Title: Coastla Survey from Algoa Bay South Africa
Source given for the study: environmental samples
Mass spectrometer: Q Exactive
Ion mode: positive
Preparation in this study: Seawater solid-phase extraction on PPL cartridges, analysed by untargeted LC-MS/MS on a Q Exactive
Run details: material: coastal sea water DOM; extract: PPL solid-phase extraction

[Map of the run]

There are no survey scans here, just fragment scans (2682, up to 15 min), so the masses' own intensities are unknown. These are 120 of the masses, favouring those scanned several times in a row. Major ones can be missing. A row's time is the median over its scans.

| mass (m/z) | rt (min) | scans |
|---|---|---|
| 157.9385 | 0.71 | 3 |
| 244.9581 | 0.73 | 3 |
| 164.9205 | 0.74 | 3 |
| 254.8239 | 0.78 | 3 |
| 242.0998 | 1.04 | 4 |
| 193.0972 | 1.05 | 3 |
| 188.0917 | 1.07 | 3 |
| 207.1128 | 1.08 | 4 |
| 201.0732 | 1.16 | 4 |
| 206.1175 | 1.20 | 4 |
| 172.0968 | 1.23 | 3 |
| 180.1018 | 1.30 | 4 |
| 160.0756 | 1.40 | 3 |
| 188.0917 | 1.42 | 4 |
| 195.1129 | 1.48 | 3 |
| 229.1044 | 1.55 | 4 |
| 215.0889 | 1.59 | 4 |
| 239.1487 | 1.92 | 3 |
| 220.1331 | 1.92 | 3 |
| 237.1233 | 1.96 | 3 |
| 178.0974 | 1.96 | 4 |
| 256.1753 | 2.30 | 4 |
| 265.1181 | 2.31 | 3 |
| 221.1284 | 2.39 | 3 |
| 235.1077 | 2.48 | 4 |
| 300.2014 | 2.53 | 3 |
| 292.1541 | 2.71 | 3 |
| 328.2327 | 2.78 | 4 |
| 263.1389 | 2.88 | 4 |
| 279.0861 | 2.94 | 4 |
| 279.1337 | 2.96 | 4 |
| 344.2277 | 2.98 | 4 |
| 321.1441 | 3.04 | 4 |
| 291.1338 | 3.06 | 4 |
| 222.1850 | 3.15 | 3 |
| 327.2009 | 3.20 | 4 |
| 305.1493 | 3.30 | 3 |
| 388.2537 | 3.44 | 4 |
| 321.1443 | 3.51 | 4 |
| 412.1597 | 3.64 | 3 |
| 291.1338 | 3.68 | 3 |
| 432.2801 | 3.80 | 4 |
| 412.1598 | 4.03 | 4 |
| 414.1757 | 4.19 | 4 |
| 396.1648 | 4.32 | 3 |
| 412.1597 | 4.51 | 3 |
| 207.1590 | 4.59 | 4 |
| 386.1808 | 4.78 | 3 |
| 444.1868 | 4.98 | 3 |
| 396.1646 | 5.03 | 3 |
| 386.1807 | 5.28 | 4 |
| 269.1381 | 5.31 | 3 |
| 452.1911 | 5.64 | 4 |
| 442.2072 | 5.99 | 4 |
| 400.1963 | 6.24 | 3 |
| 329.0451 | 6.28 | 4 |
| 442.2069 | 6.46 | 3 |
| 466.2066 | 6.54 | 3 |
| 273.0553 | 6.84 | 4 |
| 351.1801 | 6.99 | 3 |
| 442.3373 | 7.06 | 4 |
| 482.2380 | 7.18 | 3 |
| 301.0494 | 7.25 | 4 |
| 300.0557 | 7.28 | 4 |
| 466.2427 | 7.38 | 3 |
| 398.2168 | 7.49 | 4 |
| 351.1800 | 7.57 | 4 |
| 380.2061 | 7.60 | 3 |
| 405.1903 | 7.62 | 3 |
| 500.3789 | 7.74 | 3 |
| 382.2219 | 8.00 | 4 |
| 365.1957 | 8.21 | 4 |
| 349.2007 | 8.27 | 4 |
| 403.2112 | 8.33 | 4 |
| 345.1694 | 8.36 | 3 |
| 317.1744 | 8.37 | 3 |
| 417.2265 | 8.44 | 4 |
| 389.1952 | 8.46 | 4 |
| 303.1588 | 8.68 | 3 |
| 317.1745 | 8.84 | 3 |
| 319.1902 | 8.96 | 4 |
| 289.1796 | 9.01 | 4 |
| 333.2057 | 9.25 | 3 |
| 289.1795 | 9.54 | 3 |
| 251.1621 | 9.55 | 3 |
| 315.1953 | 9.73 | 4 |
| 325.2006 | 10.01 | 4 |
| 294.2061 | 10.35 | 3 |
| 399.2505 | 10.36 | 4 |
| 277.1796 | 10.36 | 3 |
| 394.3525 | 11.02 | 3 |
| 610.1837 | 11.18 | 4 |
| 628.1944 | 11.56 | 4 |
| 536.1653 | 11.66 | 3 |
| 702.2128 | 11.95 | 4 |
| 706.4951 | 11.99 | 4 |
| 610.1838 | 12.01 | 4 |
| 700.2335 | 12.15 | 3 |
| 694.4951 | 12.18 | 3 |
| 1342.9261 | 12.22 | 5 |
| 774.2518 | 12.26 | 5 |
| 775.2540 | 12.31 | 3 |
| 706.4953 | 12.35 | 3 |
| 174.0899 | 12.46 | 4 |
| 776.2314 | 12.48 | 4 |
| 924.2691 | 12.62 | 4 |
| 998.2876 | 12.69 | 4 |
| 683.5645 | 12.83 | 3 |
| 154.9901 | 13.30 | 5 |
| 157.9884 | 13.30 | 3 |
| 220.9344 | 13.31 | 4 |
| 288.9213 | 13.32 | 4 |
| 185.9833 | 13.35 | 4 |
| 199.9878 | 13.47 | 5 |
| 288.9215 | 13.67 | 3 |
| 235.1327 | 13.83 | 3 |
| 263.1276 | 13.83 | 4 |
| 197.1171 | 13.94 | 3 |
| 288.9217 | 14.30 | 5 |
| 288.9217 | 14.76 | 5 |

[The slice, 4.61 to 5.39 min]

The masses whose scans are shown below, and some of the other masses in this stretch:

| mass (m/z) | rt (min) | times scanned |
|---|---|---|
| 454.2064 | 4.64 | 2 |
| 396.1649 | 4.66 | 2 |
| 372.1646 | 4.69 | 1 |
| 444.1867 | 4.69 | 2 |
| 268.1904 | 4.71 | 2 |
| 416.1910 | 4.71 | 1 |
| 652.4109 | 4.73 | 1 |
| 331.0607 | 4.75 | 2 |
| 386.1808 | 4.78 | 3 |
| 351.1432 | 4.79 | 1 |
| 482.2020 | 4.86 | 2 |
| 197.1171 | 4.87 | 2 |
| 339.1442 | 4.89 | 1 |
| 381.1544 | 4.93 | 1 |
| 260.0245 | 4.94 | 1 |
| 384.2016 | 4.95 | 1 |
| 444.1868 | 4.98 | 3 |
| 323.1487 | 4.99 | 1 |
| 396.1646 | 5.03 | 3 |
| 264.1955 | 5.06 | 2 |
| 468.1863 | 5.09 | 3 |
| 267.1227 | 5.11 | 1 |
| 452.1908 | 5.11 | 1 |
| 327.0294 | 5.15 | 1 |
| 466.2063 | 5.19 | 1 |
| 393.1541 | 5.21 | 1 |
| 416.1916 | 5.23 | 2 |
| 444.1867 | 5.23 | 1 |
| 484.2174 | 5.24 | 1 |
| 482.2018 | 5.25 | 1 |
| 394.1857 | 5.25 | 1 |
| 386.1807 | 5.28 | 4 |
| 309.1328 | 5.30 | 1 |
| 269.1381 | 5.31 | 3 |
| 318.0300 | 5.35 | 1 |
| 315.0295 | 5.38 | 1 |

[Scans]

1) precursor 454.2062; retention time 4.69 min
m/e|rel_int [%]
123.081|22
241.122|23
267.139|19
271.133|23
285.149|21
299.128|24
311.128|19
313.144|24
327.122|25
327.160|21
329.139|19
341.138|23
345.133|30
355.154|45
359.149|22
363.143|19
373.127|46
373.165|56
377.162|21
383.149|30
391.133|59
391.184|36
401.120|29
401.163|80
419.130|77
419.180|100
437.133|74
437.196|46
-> Composition C22H32NO9+; not identified further.
Fragment ions: 241.122: C16H17O2+; 271.133: C17H19O3+; 285.149: C18H21O3+; 311.128: C19H19O4+; 313.144: C19H21O4+; 327.122: C19H19O5+; 327.160: C20H23O4+; 329.139: C19H21O5+; 341.138: C20H21O5+; 345.133: C19H21O6+; 355.154: C21H23O5+; 359.149: C20H23O6+; 363.143: C19H23O7+ (loss of C3H9NO2); 373.165: C21H25O6+; 383.149: C22H23O6+; 391.184: C17H29NO9+•

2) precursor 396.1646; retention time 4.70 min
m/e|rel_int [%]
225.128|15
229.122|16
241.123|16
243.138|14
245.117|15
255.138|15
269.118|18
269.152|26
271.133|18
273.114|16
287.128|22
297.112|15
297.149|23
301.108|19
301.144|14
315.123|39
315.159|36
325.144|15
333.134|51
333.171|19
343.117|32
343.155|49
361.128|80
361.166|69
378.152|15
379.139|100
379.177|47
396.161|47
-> Likely formula C19H22O8 ([M+NH4]+, ion C19H26NO8+).
Fragment ions: 225.128: C16H17O+; 229.122: C15H17O2+; 241.123: C16H17O2+; 243.138: C16H19O2+; 245.117: C15H17O3+; 255.138: C17H19O2+; 269.118: C17H17O3+; 271.133: C17H19O3+; 287.128: C17H19O4+; 297.112: C18H17O4+; 301.108: C17H17O5+; 301.144: C18H21O4+ (loss of CH5NO4); 315.123: C18H19O5+; 333.134: C18H21O6+ (loss of CH5NO2); 343.117: C19H19O6+ (loss of 2 H2O + NH3); 361.128: C19H21O7+ (loss of H2O + NH3); 379.139: C19H23O8+ (loss of NH3); 396.161: precursor

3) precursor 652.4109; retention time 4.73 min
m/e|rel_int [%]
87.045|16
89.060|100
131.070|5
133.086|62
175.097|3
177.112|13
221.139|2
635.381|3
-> [M+NH4]+ of C28H58O15, probably HO-PEG14-OH, OCCOCCOCCOCCOCCOCCOCCOCCOCCOCCOCCOCCOCCOCCO. Class: Organooxygen compounds.
Candidates for C28H58O15 [M+NH4]+, with the chance of each: HO-PEG14-OH, OCCOCCOCCOCCOCCOCCOCCOCCOCCOCCOCCOCCOCCOCCO 0.86; not listed 0.14
Fragment ions: 87.045: C4H7O2+; 89.060: C4H9O2+ (*CCOCCO); 131.070: C6H11O3+; 177.112: C8H17O4+ (*CCOCCOCCOCCO)

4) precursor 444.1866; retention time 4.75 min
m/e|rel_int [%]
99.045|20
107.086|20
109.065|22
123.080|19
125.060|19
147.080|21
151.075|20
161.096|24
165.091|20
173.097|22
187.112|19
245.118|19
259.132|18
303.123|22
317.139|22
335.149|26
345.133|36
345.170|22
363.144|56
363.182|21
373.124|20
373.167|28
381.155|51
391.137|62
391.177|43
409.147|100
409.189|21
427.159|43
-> Likely formula C20H26O10 ([M+NH4]+, ion C20H30NO10+).
Fragment ions: 99.045: C5H7O2+; 107.086: C8H11+; 109.065: C7H9O+; 125.060: C7H9O2+; 147.080: C10H11O+; 151.075: C9H11O2+; 165.091: C10H13O2+; 187.112: C13H15O+; 245.118: C15H17O3+; 259.132: C16H19O3+; 303.123: C17H19O5+; 317.139: C18H21O5+; 335.149: C18H23O6+; 345.133: C19H21O6+; 363.144: C19H23O7+; 381.155: C19H25O8+ (loss of CH5NO2); 427.159: C20H27O10+ (loss of NH3)

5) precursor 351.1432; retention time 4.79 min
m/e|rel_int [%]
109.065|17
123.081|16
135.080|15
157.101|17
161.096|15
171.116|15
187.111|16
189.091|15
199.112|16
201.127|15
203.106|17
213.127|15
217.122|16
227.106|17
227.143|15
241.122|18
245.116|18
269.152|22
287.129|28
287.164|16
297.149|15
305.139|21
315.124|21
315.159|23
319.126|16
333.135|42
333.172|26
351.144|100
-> Likely formula C18H22O7 ([M+H]+, ion C18H23O7+).
Fragment ions: 109.065: C7H9O+; 157.101: C12H13+; 171.116: C13H15+; 187.111: C13H15O+; 189.091: C12H13O2+; 199.112: C14H15O+; 201.127: C14H17O+; 203.106: C13H15O2+; 213.127: C15H17O+; 217.122: C14H17O2+; 227.106: C15H15O2+; 227.143: C16H19O+; 241.122: C16H17O2+; 287.129: C17H19O4+ (loss of CH2O2 + H2O); 305.139: C17H21O5+ (loss of CH2O2); 315.124: C18H19O5+ (loss of 2 H2O); 351.144: precursor

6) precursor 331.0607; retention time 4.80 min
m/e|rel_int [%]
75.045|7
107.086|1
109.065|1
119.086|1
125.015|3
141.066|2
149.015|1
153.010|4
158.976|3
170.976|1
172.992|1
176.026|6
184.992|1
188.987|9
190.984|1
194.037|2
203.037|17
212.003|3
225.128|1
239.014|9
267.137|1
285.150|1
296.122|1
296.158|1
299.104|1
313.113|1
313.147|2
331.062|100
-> [M+H]+ of C14H16Cl2N2O3; best candidate, uncertain: OCC(O)COC(Cn1ccnc1)c1ccc(Cl)cc1Cl. Class: Benzene and substituted derivatives.
Candidates for C14H16Cl2N2O3 [M+H]+, with the chance of each: OCC(O)COC(Cn1ccnc1)c1ccc(Cl)cc1Cl 0.51; not listed 0.49
Fragment ions: 75.045: C3H7O2+; 107.086: C8H11+; 109.065: C7H9O+; 119.086: C9H11+; 125.015: C7H6Cl+; 141.066: C6H9N2O2+; 149.015: C9H6Cl+; 153.010: C8H6ClO+; 158.976: C7H5Cl2+; 170.976: C8H5Cl2+; 172.992: C8H7Cl2+; 176.026: C10H7ClN+; 184.992: C9H7Cl2+; 188.987: C8H7Cl2O+; 194.037: C10H9ClNO+; 203.037: C11H8ClN2+; 212.003: C10H8Cl2N+; 239.014: C11H9Cl2N2+ (loss of C3H8O3); 331.062: precursor

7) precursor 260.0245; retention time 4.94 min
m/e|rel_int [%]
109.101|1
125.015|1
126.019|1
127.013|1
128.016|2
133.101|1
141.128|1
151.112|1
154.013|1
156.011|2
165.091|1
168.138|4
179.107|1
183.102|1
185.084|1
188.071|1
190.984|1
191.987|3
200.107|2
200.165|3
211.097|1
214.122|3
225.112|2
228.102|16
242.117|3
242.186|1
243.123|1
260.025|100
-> Small ions: 126.019 C5H4NO3+.

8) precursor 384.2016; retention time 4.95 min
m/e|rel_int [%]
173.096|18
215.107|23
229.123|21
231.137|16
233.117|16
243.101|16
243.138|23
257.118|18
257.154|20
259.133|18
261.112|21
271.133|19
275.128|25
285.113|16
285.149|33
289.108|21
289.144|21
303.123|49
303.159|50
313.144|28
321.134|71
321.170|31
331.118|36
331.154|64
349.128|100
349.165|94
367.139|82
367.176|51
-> Likely formula C19H26O7 ([M+NH4]+, ion C19H30NO7+).
Fragment ions: 231.137: C15H19O2+; 233.117: C14H17O3+; 243.138: C16H19O2+; 257.118: C16H17O3+; 257.154: C17H21O2+; 259.133: C16H19O3+; 271.133: C17H19O3+; 275.128: C16H19O4+; 285.113: C17H17O4+; 285.149: C18H21O3+; 289.108: C16H17O5+; 289.144: C17H21O4+; 303.123: C17H19O5+; 303.159: C18H23O4+; 313.144: C19H21O4+; 321.134: C17H21O6+; 321.170: C18H25O5+ (loss of CH5NO2); 331.154: C19H23O5+ (loss of 2 H2O + NH3); 349.165: C19H25O6+ (loss of H2O + NH3); 367.176: C19H27O7+ (loss of NH3)

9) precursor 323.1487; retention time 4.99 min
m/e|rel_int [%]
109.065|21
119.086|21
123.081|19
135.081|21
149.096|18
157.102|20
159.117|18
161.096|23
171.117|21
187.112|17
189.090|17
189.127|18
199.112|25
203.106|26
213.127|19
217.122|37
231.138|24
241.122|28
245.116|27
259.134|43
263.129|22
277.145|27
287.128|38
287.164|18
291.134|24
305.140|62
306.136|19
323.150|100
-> Likely formula C17H22O6 ([M+H]+, ion C17H23O6+).
Fragment ions: 109.065: C7H9O+; 119.086: C9H11+; 157.102: C12H13+; 159.117: C12H15+; 171.117: C13H15+; 187.112: C13H15O+; 189.090: C12H13O2+; 189.127: C13H17O+; 199.112: C14H15O+; 203.106: C13H15O2+; 213.127: C15H17O+; 217.122: C14H17O2+; 231.138: C15H19O2+ (loss of C2H4O4); 241.122: C16H17O2+; 259.134: C16H19O3+ (loss of CH2O2 + H2O); 287.128: C17H19O4+ (loss of 2 H2O); 323.150: precursor

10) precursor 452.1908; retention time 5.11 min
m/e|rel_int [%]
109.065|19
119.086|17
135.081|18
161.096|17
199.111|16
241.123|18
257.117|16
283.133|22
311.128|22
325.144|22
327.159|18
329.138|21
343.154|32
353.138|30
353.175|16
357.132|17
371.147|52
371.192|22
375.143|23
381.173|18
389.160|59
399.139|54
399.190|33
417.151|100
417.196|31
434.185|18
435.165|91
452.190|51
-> Composition C22H30NO9+; not identified further.
Fragment ions: 109.065: C7H9O+; 119.086: C9H11+; 199.111: C14H15O+; 241.123: C16H17O2+; 257.117: C16H17O3+; 283.133: C18H19O3+; 311.128: C19H19O4+; 325.144: C20H21O4+; 327.159: C20H23O4+; 329.138: C19H21O5+; 343.154: C20H23O5+; 353.138: C21H21O5+; 389.160: C21H25O7+ (loss of CH5NO2); 399.190: C19H29NO8+•; 435.165: C22H27O9+ (loss of NH3); 452.190: precursor

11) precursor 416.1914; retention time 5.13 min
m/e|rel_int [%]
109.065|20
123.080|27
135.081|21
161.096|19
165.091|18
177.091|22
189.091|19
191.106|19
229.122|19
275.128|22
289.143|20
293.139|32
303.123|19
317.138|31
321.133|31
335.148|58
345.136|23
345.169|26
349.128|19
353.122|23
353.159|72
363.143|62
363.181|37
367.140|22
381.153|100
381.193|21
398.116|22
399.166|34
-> Likely formula C19H26O9 ([M+NH4]+, ion C19H30NO9+).
Fragment ions: 109.065: C7H9O+; 165.091: C10H13O2+; 177.091: C11H13O2+; 189.091: C12H13O2+; 191.106: C12H15O2+; 275.128: C16H19O4+; 289.143: C17H21O4+; 293.139: C16H21O5+; 303.123: C17H19O5+; 317.138: C18H21O5+; 321.133: C17H21O6+; 349.128: C18H21O7+; 353.159: C18H25O7+ (loss of CH5NO2); 363.143: C19H23O7+ (loss of 2 H2O + NH3); 367.140: C18H23O8+; 399.166: C19H27O9+ (loss of NH3)

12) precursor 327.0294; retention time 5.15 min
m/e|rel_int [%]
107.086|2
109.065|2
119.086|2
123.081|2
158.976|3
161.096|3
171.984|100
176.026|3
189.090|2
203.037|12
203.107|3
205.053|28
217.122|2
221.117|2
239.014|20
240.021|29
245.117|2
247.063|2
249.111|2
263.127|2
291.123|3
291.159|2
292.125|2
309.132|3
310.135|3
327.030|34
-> Likely formula C14H12Cl2N2O3 ([M+H]+, ion C14H13Cl2N2O3+).
Fragment ions: 171.984: C8H6Cl2+•; 203.037: C11H8ClN2+; 205.053: C11H10ClN2+; 239.014: C11H9Cl2N2+ (loss of C3H4O3); 240.021: C14H7ClNO+; 327.030: precursor

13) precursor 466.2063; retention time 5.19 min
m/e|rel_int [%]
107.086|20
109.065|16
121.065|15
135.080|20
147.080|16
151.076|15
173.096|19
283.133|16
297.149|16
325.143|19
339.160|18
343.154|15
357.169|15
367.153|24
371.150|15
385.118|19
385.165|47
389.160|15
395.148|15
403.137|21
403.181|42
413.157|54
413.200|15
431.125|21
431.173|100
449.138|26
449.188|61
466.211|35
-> Likely formula C23H28O9 ([M+NH4]+, ion C23H32NO9+).
Fragment ions: 107.086: C8H11+; 109.065: C7H9O+; 121.065: C8H9O+; 147.080: C10H11O+; 151.076: C9H11O2+; 283.133: C18H19O3+; 297.149: C19H21O3+; 325.143: C20H21O4+; 339.160: C21H23O4+; 343.154: C20H23O5+; 357.169: C21H25O5+; 367.153: C22H23O5+; 385.165: C22H25O6+; 389.160: C21H25O7+ (loss of C2H7NO2); 466.211: precursor

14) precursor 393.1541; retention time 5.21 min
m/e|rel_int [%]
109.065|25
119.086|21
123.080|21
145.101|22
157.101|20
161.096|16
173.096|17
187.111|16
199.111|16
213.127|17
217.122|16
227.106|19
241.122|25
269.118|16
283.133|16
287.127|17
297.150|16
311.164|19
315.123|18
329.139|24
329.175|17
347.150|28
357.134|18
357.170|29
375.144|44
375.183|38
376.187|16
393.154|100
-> Likely formula C20H24O8 ([M+H]+, ion C20H25O8+).
Fragment ions: 109.065: C7H9O+; 119.086: C9H11+; 157.101: C12H13+; 187.111: C13H15O+; 199.111: C14H15O+; 213.127: C15H17O+; 217.122: C14H17O2+; 227.106: C15H15O2+; 241.122: C16H17O2+; 269.118: C17H17O3+; 283.133: C18H19O3+; 287.127: C17H19O4+; 297.150: C19H21O3+ (loss of CH4O5); 315.123: C18H19O5+ (loss of C2H6O3); 329.139: C19H21O5+ (loss of CH2O2 + H2O); 357.134: C20H21O6+ (loss of 2 H2O); 375.144: C20H23O7+ (loss of H2O); 393.154: precursor

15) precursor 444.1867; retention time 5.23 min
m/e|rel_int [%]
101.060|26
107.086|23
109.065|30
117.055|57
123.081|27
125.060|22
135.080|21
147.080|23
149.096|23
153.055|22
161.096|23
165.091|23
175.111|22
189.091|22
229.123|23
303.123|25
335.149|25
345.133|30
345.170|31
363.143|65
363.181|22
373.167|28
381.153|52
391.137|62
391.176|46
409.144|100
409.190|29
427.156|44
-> Reads as metal adduct ion.

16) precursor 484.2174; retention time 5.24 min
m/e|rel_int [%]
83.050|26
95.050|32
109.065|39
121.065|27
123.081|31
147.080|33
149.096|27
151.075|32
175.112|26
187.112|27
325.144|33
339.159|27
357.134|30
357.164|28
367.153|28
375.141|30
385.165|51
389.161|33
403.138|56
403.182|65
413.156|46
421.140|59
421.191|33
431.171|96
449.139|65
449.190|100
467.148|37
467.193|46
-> Likely formula C23H30O10 ([M+NH4]+, ion C23H34NO10+).
Fragment ions: 83.050: C5H7O+; 95.050: C6H7O+; 109.065: C7H9O+; 121.065: C8H9O+; 147.080: C10H11O+; 151.075: C9H11O2+; 175.112: C12H15O+; 187.112: C13H15O+; 325.144: C20H21O4+; 339.159: C21H23O4+; 357.134: C20H21O6+; 367.153: C22H23O5+; 385.165: C22H25O6+; 389.161: C21H25O7+; 403.138: C21H23O8+; 431.171: C23H27O8+ (loss of 2 H2O + NH3)

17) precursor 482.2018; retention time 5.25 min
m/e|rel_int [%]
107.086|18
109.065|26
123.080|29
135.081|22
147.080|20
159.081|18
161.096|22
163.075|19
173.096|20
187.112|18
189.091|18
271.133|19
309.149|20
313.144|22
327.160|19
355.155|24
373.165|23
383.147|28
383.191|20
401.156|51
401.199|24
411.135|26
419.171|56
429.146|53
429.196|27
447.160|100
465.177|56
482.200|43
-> Likely formula C23H28O10 ([M+NH4]+, ion C23H32NO10+).
Fragment ions: 107.086: C8H11+; 109.065: C7H9O+; 147.080: C10H11O+; 159.081: C11H11O+; 163.075: C10H11O2+; 187.112: C13H15O+; 189.091: C12H13O2+; 271.133: C17H19O3+; 309.149: C20H21O3+; 313.144: C19H21O4+; 327.160: C20H23O4+; 355.155: C21H23O5+; 373.165: C21H25O6+; 419.171: C22H27O8+ (loss of CH5NO2); 482.200: precursor

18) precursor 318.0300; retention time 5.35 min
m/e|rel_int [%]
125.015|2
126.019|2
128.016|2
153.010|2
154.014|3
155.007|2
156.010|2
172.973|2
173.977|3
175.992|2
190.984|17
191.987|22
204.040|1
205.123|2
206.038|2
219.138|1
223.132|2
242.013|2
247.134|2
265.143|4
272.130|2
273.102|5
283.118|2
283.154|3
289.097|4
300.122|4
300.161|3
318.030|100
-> Not annotated.

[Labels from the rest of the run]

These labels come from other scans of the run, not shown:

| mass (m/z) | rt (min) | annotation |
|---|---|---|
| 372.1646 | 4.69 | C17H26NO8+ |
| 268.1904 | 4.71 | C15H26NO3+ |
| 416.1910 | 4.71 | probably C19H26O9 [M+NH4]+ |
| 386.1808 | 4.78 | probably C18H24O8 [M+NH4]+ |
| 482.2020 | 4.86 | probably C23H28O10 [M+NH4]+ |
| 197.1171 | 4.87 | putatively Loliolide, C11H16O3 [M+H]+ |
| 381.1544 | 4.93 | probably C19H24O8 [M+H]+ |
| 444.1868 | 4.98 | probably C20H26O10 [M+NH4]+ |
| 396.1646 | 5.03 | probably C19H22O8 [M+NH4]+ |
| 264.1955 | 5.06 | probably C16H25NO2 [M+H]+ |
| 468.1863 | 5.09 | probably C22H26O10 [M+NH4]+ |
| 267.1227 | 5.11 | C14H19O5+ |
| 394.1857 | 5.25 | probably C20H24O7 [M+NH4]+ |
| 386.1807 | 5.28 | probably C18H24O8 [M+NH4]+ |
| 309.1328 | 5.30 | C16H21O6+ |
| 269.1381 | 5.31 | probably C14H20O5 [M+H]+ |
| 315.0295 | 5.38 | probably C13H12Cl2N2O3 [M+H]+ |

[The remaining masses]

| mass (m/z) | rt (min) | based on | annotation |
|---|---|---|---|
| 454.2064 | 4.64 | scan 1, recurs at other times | C22H32NO9+ (perhaps background, or a peak's tail) |
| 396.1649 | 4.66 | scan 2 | probably C19H22O8 [M+NH4]+ |
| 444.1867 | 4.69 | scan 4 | probably C20H26O10 [M+NH4]+ |
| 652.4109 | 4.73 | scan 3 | likely HO-PEG14-OH, C28H58O15 [M+NH4]+, usually a lab contaminant |
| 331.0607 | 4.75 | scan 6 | tentatively OCC(O)COC(Cn1ccnc1)c1ccc(Cl)cc1Cl, C14H16Cl2N2O3 [M+H]+ |
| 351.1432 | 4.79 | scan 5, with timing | probably [M+H-H2O]+ of the molecule that gives 386.1808 (C18H24O8) |
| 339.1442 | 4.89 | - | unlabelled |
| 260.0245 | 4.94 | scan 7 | unlabelled |
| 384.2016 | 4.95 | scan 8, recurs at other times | probably C19H26O7 [M+NH4]+ (perhaps background, or a peak's tail) |
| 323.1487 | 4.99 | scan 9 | probably C17H22O6 [M+H]+ |
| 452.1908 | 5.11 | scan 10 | C22H30NO9+ |
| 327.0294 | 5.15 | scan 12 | probably C14H12Cl2N2O3 [M+H]+ |
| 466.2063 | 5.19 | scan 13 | probably C23H28O9 [M+NH4]+ |
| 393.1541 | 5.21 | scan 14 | probably C20H24O8 [M+H]+ |
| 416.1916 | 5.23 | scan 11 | probably C19H26O9 [M+NH4]+ |
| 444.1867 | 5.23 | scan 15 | probably a metal adduct ion |
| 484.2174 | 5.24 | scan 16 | probably C23H30O10 [M+NH4]+ |
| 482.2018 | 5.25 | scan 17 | probably C23H28O10 [M+NH4]+ |
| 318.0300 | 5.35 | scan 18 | unlabelled |

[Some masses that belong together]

- At 4.78 min, 2 masses probably come from one molecule, C18H24O8: 386.1808 [M+NH4]+ and 351.1432 [M+H-H2O]+.